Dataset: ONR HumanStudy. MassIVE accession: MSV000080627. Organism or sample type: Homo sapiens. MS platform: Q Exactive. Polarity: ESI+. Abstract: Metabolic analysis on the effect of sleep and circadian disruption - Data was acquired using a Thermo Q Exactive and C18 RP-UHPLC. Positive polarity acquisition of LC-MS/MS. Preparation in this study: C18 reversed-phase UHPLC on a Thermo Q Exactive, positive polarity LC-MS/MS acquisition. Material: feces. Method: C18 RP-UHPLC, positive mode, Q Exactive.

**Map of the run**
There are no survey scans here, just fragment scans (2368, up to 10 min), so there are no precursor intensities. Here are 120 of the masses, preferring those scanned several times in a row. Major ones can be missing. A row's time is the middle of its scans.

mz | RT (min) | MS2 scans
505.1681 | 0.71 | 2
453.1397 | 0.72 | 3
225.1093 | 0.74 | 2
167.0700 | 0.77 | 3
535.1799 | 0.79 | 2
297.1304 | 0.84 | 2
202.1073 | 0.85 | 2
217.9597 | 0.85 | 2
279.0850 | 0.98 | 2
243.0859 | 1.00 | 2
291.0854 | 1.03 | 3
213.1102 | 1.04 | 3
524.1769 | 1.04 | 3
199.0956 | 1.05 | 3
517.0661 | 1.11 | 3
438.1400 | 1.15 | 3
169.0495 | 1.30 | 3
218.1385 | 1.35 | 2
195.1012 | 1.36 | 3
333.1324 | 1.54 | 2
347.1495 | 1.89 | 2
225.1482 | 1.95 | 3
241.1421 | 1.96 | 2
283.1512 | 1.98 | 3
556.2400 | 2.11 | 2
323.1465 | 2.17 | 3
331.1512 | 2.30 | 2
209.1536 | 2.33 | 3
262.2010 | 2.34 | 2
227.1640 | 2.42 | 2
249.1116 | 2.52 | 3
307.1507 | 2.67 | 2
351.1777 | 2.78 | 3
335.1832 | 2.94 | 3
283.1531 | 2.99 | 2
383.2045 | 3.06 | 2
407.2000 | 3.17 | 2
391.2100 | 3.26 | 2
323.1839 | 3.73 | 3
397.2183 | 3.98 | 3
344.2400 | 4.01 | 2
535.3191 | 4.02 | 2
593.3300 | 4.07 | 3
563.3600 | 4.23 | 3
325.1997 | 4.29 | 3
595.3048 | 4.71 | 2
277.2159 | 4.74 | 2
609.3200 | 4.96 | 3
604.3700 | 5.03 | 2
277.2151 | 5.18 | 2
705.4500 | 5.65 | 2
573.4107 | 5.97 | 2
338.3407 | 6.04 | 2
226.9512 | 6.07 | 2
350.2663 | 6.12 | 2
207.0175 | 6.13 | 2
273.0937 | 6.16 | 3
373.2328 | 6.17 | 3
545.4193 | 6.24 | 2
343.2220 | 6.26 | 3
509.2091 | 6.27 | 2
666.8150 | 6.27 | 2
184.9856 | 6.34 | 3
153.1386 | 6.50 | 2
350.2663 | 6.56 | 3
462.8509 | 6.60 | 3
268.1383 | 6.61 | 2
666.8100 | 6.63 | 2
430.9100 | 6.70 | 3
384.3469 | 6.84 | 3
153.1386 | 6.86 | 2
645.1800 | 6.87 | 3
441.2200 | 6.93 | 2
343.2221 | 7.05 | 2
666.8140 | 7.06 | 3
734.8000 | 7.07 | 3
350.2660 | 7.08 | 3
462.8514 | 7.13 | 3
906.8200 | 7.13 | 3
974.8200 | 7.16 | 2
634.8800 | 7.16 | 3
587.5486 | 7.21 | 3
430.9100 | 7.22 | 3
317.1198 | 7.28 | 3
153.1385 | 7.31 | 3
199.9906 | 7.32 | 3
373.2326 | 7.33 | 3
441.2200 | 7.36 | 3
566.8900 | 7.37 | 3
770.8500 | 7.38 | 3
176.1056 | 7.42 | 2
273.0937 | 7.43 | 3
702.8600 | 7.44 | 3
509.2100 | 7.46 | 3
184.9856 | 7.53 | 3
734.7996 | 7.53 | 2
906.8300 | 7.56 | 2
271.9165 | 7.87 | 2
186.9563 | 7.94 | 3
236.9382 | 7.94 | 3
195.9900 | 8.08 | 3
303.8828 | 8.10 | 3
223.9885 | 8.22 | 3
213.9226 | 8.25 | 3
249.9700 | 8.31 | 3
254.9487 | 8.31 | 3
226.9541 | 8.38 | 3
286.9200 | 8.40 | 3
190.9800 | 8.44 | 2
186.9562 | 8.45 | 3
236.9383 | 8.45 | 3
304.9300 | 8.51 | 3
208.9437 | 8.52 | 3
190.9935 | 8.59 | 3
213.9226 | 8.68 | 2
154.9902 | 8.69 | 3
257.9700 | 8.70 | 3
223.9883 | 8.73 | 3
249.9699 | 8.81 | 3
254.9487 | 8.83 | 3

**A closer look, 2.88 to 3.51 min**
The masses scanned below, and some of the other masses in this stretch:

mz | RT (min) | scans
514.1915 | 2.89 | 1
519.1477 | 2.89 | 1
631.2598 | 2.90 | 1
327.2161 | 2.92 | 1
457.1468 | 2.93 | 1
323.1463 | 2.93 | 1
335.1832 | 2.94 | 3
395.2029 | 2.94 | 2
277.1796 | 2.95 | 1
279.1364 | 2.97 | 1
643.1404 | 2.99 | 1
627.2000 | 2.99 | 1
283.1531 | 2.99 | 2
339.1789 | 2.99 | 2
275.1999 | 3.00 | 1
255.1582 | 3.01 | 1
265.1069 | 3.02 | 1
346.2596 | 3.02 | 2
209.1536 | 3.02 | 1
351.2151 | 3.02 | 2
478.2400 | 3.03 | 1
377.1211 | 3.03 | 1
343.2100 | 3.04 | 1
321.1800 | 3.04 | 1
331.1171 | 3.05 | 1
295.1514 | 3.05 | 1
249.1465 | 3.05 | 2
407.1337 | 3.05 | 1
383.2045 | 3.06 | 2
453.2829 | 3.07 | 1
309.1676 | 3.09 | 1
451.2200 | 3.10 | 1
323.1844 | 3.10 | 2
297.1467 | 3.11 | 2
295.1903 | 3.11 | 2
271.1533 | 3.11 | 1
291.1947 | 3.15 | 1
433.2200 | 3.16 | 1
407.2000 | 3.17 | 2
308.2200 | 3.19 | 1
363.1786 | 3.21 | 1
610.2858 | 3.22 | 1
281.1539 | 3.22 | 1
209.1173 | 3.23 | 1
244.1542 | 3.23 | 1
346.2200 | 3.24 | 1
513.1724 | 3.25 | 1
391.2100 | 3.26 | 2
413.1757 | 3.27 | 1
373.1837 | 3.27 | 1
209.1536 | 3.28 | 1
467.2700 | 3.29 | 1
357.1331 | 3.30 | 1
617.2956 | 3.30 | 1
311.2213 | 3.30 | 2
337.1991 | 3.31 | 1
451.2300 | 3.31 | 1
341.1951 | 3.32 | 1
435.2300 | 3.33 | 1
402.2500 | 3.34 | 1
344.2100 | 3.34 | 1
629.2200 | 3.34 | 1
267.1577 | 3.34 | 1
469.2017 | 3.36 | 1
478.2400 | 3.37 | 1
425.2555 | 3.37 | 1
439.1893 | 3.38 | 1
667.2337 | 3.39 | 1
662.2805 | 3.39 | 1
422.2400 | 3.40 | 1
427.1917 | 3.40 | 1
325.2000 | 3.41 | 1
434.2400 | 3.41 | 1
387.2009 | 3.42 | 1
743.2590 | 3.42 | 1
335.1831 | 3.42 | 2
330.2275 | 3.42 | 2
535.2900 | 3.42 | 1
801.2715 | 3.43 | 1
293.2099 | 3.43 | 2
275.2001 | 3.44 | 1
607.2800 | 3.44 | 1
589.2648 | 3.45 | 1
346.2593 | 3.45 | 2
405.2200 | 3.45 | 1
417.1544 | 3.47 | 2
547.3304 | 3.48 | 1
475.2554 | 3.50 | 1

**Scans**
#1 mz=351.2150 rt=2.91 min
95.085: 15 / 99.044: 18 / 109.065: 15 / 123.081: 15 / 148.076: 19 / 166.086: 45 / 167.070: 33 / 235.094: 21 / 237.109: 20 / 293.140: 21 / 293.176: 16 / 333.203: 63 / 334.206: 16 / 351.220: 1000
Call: Losses from the precursor: H2O to 333.203. Low-mass fragments fit 95.085 C7H11+.

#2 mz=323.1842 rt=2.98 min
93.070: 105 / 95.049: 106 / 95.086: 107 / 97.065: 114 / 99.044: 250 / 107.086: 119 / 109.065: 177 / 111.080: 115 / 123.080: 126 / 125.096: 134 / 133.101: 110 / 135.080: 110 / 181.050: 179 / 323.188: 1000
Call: Low-mass fragments fit 133.101 C10H13+, 107.086 C8H11+, 95.086 C7H11+, 93.070 C7H9+. Formula candidates: C18H27O5+ 0.59. If right, neutral C18H26O5, [M+H]+.

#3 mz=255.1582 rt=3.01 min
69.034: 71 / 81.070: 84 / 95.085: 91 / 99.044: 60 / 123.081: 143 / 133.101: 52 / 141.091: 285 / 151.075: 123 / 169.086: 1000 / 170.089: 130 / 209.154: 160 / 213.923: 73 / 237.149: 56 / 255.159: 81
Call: Losses from the precursor: CH2O2 to 209.154. Likely formula C14H22O4 ([M+H]+, ion C14H23O4+).

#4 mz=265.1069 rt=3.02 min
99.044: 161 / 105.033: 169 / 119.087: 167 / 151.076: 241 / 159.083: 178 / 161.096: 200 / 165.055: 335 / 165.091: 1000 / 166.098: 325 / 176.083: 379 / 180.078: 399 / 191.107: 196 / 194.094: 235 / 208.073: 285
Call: Losses from the precursor: C2H2O3 to 191.107. Likely formula C14H16O5 ([M+H]+, ion C14H17O5+).

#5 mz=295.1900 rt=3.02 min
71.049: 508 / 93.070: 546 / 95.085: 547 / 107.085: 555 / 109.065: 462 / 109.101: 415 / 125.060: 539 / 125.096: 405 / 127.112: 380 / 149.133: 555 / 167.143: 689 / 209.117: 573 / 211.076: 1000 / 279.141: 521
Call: Losses from the precursor: C6H10O4 to 149.133. Likely formula C17H26O4 ([M+H]+, ion C17H27O4+).

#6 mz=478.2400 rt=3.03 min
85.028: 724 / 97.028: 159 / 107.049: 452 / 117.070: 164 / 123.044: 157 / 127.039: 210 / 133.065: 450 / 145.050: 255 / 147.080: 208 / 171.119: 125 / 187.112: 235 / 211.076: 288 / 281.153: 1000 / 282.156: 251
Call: [M+NH4]+ of C25H32O8; a weak lead is Aceroside I, OCC1OC(Oc2ccc3cc2Oc2ccc(cc2)CCC(O)CCCC3)C(O)C(O)C1O or something close to it.
Structure candidates for C25H32O8 [M+NH4]+, most likely first: Aceroside I, OCC1OC(Oc2ccc3cc2Oc2ccc(cc2)CCC(O)CCCC3)C(O)C(O)C1O 20%; Aceroside B1, OCC1OC(Oc2ccc3cc2Oc2ccc(cc2)CCCCC(O)CC3)C(O)C(O)C1O 10%; OCC1OC(Oc2cc3ccc2Oc2ccc(cc2)CCC(O)CCCC3)C(O)C(O)C1O 3%; other 67%

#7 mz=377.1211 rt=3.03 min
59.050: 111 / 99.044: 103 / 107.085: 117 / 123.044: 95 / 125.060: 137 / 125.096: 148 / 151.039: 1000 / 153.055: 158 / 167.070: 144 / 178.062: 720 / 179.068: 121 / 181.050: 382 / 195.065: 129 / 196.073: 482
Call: Likely formula C19H20O8 ([M+H]+, ion C19H21O8+).

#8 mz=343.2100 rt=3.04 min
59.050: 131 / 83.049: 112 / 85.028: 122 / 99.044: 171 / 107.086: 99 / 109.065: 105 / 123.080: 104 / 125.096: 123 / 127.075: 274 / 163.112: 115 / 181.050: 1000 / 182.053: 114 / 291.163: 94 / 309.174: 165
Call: Likely formula C18H30O6 ([M+H]+, ion C18H31O6+).

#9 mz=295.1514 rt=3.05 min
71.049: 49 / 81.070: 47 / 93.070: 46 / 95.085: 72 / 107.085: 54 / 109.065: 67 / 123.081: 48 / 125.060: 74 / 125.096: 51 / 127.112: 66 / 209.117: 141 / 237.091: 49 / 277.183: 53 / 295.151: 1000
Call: Likely inorganic or metal-containing ion. This scan alone may not settle the call.

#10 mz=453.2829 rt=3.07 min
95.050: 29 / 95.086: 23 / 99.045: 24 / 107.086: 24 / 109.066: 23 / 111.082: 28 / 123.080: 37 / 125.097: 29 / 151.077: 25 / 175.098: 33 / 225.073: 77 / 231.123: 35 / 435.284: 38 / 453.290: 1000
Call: Low-mass fragments fit 111.082 C7H11O+, 107.086 C8H11+, 99.045 C5H7O2+, 95.086 C7H11+, 95.050 C6H7O+.

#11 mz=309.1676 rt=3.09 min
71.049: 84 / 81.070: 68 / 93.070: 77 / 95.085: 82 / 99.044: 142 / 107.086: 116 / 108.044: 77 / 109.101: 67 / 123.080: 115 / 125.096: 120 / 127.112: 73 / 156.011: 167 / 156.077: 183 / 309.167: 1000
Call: Low-mass fragments fit 109.101 C8H13+, 107.086 C8H11+, 95.085 C7H11+, 93.070 C7H9+, 81.070 C6H9+.

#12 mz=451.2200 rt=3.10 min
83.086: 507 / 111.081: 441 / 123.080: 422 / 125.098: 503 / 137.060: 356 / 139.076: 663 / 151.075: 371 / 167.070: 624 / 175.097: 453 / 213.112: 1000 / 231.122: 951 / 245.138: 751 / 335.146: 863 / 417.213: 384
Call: Low-mass fragments fit 83.086 C6H11+.

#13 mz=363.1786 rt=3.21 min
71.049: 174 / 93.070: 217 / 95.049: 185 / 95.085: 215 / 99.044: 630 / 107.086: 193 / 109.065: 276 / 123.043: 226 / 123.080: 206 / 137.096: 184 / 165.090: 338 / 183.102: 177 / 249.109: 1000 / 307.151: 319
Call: Best ion formula, uncertain: C20H27O6+.

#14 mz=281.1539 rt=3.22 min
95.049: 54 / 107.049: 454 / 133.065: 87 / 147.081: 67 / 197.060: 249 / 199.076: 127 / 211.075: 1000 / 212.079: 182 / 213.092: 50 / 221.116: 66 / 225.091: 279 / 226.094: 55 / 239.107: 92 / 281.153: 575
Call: Losses from the precursor: C4H8 to 225.091. Likely formula C19H20O2 ([M+H]+, ion C19H21O2+).
Structure candidates for C19H20O2 [M+H]+, most likely first: Oc1ccc2cc1-c1cc(ccc1O)CCCC=CCC2 (in silico) 7%; Oc1ccc2cc1Oc1ccc(cc1)CCCC=CCC2 4%; other 89%

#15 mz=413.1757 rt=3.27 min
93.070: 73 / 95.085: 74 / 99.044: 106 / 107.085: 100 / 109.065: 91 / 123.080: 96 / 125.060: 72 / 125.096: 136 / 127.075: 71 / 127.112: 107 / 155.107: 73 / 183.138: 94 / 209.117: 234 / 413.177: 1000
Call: Low-mass fragments fit 107.085 C8H11+, 95.085 C7H11+, 93.070 C7H9+. Formula candidates: C27H25O4+ 0.15; C15H29N2O11+ 0.10.

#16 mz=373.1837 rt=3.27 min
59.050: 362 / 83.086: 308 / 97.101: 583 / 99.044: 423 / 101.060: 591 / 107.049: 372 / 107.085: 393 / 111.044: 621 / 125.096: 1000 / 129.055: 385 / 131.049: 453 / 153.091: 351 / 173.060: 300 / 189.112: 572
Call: Low-mass fragments fit 107.085 C8H11+, 97.101 C7H13+, 83.086 C6H11+, 59.050 C3H7O+. Formula candidates: C18H29O8+ 0.35.

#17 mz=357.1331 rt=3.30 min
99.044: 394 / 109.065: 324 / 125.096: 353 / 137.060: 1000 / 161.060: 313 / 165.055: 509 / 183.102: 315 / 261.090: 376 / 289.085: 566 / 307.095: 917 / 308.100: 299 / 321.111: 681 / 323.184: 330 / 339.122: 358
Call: Ion formula C20H21O6+; adduct and structure open.

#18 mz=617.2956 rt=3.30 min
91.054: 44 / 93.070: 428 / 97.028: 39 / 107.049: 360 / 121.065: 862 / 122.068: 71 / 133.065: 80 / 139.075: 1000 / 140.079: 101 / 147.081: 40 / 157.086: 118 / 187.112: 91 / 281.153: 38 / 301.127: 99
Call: Best ion formula, uncertain: C33H45O11+.

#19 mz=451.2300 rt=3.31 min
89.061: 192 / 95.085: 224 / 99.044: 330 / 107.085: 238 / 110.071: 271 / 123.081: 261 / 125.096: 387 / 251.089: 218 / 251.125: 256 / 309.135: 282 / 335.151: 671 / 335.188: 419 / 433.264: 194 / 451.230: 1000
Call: Likely CC(C)(c1ccc(OCC(O)CO)cc1)c1ccc(OCC(O)COCC(O)CO)cc1 (C24H34O8, [M+H]+). This scan alone may not settle the call.
Structure candidates for C24H34O8 [M+H]+, most likely first: CC(C)(c1ccc(OCC(O)CO)cc1)c1ccc(OCC(O)COCC(O)CO)cc1 72%; other 28%

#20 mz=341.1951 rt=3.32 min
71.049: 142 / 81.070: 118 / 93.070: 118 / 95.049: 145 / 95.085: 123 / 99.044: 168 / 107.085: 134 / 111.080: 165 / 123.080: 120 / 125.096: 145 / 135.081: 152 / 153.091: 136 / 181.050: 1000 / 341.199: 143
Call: Best ion formula, uncertain: C18H29O6+.

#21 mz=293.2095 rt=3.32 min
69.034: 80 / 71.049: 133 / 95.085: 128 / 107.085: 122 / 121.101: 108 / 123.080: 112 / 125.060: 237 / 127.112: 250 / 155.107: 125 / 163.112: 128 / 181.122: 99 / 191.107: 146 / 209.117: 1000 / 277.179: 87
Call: Ion formula C18H29O3+; adduct and structure open.

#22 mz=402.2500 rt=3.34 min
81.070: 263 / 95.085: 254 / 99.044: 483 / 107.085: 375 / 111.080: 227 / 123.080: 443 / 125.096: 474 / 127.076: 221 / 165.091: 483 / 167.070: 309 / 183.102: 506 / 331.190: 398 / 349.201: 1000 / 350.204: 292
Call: Ion formula C20H36NO7+; adduct and structure open.

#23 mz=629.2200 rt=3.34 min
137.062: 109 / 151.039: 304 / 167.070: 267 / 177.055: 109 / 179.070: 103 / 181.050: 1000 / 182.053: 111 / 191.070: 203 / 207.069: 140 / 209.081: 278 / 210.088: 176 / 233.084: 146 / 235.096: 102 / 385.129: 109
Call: Likely formula C32H36O13 ([M+H]+, ion C32H37O13+). Class: Furanoid lignans.

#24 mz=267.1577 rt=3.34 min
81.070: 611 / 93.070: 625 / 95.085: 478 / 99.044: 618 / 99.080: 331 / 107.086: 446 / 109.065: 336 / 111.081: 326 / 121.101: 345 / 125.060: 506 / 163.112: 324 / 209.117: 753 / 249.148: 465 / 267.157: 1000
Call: Losses from the precursor: H2O to 249.148. Best ion formula, uncertain: C15H23O4+.

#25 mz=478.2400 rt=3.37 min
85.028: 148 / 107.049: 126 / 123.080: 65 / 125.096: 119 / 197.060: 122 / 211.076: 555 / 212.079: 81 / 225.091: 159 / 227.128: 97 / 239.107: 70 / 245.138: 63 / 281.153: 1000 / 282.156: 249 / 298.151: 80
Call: Likely formula C25H32O8 ([M+NH4]+, ion C25H36NO8+).

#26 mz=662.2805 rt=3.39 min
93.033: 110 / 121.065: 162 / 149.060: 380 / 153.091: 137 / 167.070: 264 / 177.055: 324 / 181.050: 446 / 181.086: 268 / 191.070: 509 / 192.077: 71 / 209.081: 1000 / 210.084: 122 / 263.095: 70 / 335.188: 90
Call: Likely formula C33H40O13 ([M+NH4]+, ion C33H44NO13+).

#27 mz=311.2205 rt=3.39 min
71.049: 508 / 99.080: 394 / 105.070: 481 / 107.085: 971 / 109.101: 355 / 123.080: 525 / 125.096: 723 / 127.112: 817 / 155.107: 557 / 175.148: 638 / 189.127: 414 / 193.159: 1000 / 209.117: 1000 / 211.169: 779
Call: Ion formula C18H31O4+; adduct and structure open.

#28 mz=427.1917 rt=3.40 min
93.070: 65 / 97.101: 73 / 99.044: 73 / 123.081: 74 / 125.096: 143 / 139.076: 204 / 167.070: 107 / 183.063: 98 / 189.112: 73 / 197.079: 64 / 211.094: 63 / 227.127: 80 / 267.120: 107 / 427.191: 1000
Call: Low-mass fragments fit 97.101 C7H13+, 93.070 C7H9+. Formula candidates: C19H32NaO9+ 0.10.

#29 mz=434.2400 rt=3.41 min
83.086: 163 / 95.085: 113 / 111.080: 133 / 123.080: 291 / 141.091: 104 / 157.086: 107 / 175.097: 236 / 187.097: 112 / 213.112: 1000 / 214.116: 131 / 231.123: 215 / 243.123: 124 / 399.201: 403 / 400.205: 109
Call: Likely formula C20H32O9 ([M+NH4]+, ion C20H36NO9+).

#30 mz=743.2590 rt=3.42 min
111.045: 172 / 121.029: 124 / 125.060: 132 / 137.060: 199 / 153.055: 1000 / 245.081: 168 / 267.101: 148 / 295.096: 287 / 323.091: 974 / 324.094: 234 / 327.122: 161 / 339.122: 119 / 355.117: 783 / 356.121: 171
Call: Low-mass fragments fit 111.045 C6H7O2+. Formula candidates: C37H43O16+ 0.10.

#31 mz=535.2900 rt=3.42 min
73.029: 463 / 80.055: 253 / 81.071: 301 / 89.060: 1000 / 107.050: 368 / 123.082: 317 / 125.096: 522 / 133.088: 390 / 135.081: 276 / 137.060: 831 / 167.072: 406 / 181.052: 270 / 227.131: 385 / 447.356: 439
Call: Low-mass fragments fit 135.081 C9H11O+, 107.050 C7H7O+, 89.060 C4H9O2+, 81.071 C6H9+, 73.029 C3H5O2+. Often a marker: 89.060 (polyethylene glycol unit); isomers are possible.

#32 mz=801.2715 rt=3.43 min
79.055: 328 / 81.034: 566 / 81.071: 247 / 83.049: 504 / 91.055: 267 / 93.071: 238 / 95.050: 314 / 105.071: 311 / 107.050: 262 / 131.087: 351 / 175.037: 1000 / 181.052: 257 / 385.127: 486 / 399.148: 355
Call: Tentatively COc1cc(C(O)C(CO)Oc2ccc(C(O)C(CO)Oc3c(OC)cc(C4Oc5c(OC)cc(C=CC=O)cc5C4CO)cc3OC)cc2OC)ccc1O (C41H46O15, [M+Na]+). This scan alone may not settle the call.
Structure candidates for C41H46O15 [M+Na]+, most likely first: COc1cc(C(O)C(CO)Oc2ccc(C(O)C(CO)Oc3c(OC)cc(C4Oc5c(OC)cc(C=CC=O)cc5C4CO)cc3OC)cc2OC)ccc1O 58%; other 42%

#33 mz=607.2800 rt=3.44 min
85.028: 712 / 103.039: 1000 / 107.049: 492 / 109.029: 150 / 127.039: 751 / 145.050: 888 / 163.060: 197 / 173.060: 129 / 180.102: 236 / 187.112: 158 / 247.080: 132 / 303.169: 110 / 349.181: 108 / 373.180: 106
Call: Likely formula C31H42O12 ([M+H]+, ion C31H43O12+).
Structure candidates for C31H42O12 [M+H]+, most likely first: CC(O)(CC(=O)O)CC(=O)OCC1OC(OC(CCCCc2ccc(O)cc2)CCc2ccc(O)cc2)C(O)C(O)C1O (in silico) 13%; other 87%

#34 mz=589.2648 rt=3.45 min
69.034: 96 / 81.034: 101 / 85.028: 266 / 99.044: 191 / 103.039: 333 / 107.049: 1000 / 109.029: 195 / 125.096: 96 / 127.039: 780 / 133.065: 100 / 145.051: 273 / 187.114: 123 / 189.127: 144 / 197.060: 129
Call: Appears at about the same time as scan 33, and the two masses fit one molecule, C31H42O12, as [M+H]+ there and [M+H-H2O]+ here. So this ion is probably C31H41O11+.

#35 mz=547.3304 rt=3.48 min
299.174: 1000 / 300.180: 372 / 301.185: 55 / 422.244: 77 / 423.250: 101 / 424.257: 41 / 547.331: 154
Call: Likely formula C32H42N4O4 ([M+H]+, ion C32H43N4O4+). This scan alone may not settle the call.

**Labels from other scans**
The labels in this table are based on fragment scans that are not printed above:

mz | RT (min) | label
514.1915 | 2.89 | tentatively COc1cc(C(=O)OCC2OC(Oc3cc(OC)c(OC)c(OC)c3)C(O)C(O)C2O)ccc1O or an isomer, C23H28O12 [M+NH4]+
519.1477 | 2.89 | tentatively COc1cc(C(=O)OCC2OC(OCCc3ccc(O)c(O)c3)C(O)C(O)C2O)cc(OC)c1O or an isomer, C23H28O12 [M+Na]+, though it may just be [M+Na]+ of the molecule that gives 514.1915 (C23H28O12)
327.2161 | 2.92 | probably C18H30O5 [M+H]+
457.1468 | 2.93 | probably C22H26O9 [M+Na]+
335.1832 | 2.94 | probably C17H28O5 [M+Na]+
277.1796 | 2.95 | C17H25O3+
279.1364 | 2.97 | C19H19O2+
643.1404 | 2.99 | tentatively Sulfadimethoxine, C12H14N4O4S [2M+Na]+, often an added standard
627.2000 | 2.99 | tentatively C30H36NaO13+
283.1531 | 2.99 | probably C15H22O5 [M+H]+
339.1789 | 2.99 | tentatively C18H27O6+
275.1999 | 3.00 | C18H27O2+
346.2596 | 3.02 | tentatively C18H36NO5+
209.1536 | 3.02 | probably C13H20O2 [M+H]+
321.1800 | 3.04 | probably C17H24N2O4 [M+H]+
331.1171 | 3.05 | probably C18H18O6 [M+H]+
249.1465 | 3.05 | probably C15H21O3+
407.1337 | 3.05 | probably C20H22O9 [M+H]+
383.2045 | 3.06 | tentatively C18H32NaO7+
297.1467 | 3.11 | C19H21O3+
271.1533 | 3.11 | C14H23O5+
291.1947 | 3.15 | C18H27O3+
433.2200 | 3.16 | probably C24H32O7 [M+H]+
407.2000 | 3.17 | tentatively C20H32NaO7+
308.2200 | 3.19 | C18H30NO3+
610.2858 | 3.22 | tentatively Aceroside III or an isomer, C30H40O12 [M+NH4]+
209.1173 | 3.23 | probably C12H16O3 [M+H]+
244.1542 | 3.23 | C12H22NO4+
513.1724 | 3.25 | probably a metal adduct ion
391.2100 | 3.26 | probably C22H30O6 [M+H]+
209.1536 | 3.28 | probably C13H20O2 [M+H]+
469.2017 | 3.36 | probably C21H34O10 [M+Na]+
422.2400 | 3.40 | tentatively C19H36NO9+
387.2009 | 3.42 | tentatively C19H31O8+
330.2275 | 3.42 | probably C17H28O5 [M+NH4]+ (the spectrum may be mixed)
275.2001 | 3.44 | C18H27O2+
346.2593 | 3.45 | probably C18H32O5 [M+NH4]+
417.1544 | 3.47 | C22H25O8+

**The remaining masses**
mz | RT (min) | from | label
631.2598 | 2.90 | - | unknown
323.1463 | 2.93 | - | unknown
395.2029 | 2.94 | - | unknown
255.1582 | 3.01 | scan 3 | probably C14H22O4 [M+H]+
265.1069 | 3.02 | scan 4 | probably C14H16O5 [M+H]+
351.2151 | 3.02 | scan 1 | unknown
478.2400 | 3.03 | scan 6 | tentatively Aceroside I or an isomer, C25H32O8 [M+NH4]+
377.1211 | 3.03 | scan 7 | probably C19H20O8 [M+H]+
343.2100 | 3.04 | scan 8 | probably C18H30O6 [M+H]+
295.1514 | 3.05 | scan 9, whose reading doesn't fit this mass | unknown
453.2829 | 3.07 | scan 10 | unknown
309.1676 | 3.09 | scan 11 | unknown
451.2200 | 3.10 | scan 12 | unknown
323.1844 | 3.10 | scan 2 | unknown
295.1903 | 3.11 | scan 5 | probably C17H26O4 [M+H]+
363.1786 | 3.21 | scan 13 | tentatively C20H27O6+
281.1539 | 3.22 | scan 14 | probably C19H20O2 [M+H]+
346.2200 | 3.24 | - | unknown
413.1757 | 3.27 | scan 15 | unknown
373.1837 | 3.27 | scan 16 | unknown
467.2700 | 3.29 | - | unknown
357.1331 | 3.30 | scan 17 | C20H21O6+
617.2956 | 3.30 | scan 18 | tentatively C33H45O11+
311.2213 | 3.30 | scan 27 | C18H31O4+
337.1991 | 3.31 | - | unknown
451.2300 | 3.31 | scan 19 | likely CC(C)(c1ccc(OCC(O)CO)cc1)c1ccc(OCC(O)COCC(O)CO)cc1, C24H34O8 [M+H]+, usually a lab contaminant
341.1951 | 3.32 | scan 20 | tentatively C18H29O6+
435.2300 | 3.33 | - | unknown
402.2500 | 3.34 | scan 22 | C20H36NO7+
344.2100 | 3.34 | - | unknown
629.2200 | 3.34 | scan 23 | probably C32H36O13 [M+H]+
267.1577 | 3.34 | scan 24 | tentatively C15H23O4+
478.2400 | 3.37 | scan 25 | probably C25H32O8 [M+NH4]+
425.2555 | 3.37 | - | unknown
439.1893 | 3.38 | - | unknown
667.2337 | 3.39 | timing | probably [M+Na]+ of the molecule that gives 662.2805 (C33H40O13)
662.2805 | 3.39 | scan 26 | probably C33H40O13 [M+NH4]+
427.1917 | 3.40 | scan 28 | unknown
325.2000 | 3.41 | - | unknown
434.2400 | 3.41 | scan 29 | probably C20H32O9 [M+NH4]+
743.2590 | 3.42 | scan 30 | unknown
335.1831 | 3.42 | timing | probably [M+Na]+ of the molecule that gives 330.2275 (C17H28O5)
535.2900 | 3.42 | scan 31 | unknown
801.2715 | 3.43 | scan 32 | tentatively COc1cc(C(O)C(CO)Oc2ccc(C(O)C(CO)Oc3c(OC)cc(C4Oc5c(OC)cc(C=CC=O)cc5C4CO)cc3OC)cc2OC)ccc1O, C41H46O15 [M+Na]+
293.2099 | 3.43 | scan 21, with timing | probably [M+H-2H2O]+ of the molecule that gives 346.2593 (C18H32O5)
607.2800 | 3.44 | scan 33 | probably C31H42O12 [M+H]+
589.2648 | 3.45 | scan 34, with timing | probably [M+H-H2O]+ of the molecule that gives 607.2800 (C31H42O12)
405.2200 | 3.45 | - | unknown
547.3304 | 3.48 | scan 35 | probably C32H42N4O4 [M+H]+
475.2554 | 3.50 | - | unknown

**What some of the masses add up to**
- At 3.39 min, 2 masses probably come from one molecule, C33H40O13: 662.2805 [M+NH4]+ and 667.2337 [M+Na]+.
- At 3.42 min, 2 masses probably come from one molecule, C17H28O5: 330.2275 [M+NH4]+ and 335.1831 [M+Na]+.
- At 3.44 min, 2 masses probably come from one molecule, C31H42O12: 607.2800 [M+H]+ and 589.2648 [M+H-H2O]+.
- At 3.45 min, 2 masses probably come from one molecule, C18H32O5: 346.2593 [M+NH4]+ and 293.2099 [M+H-2H2O]+.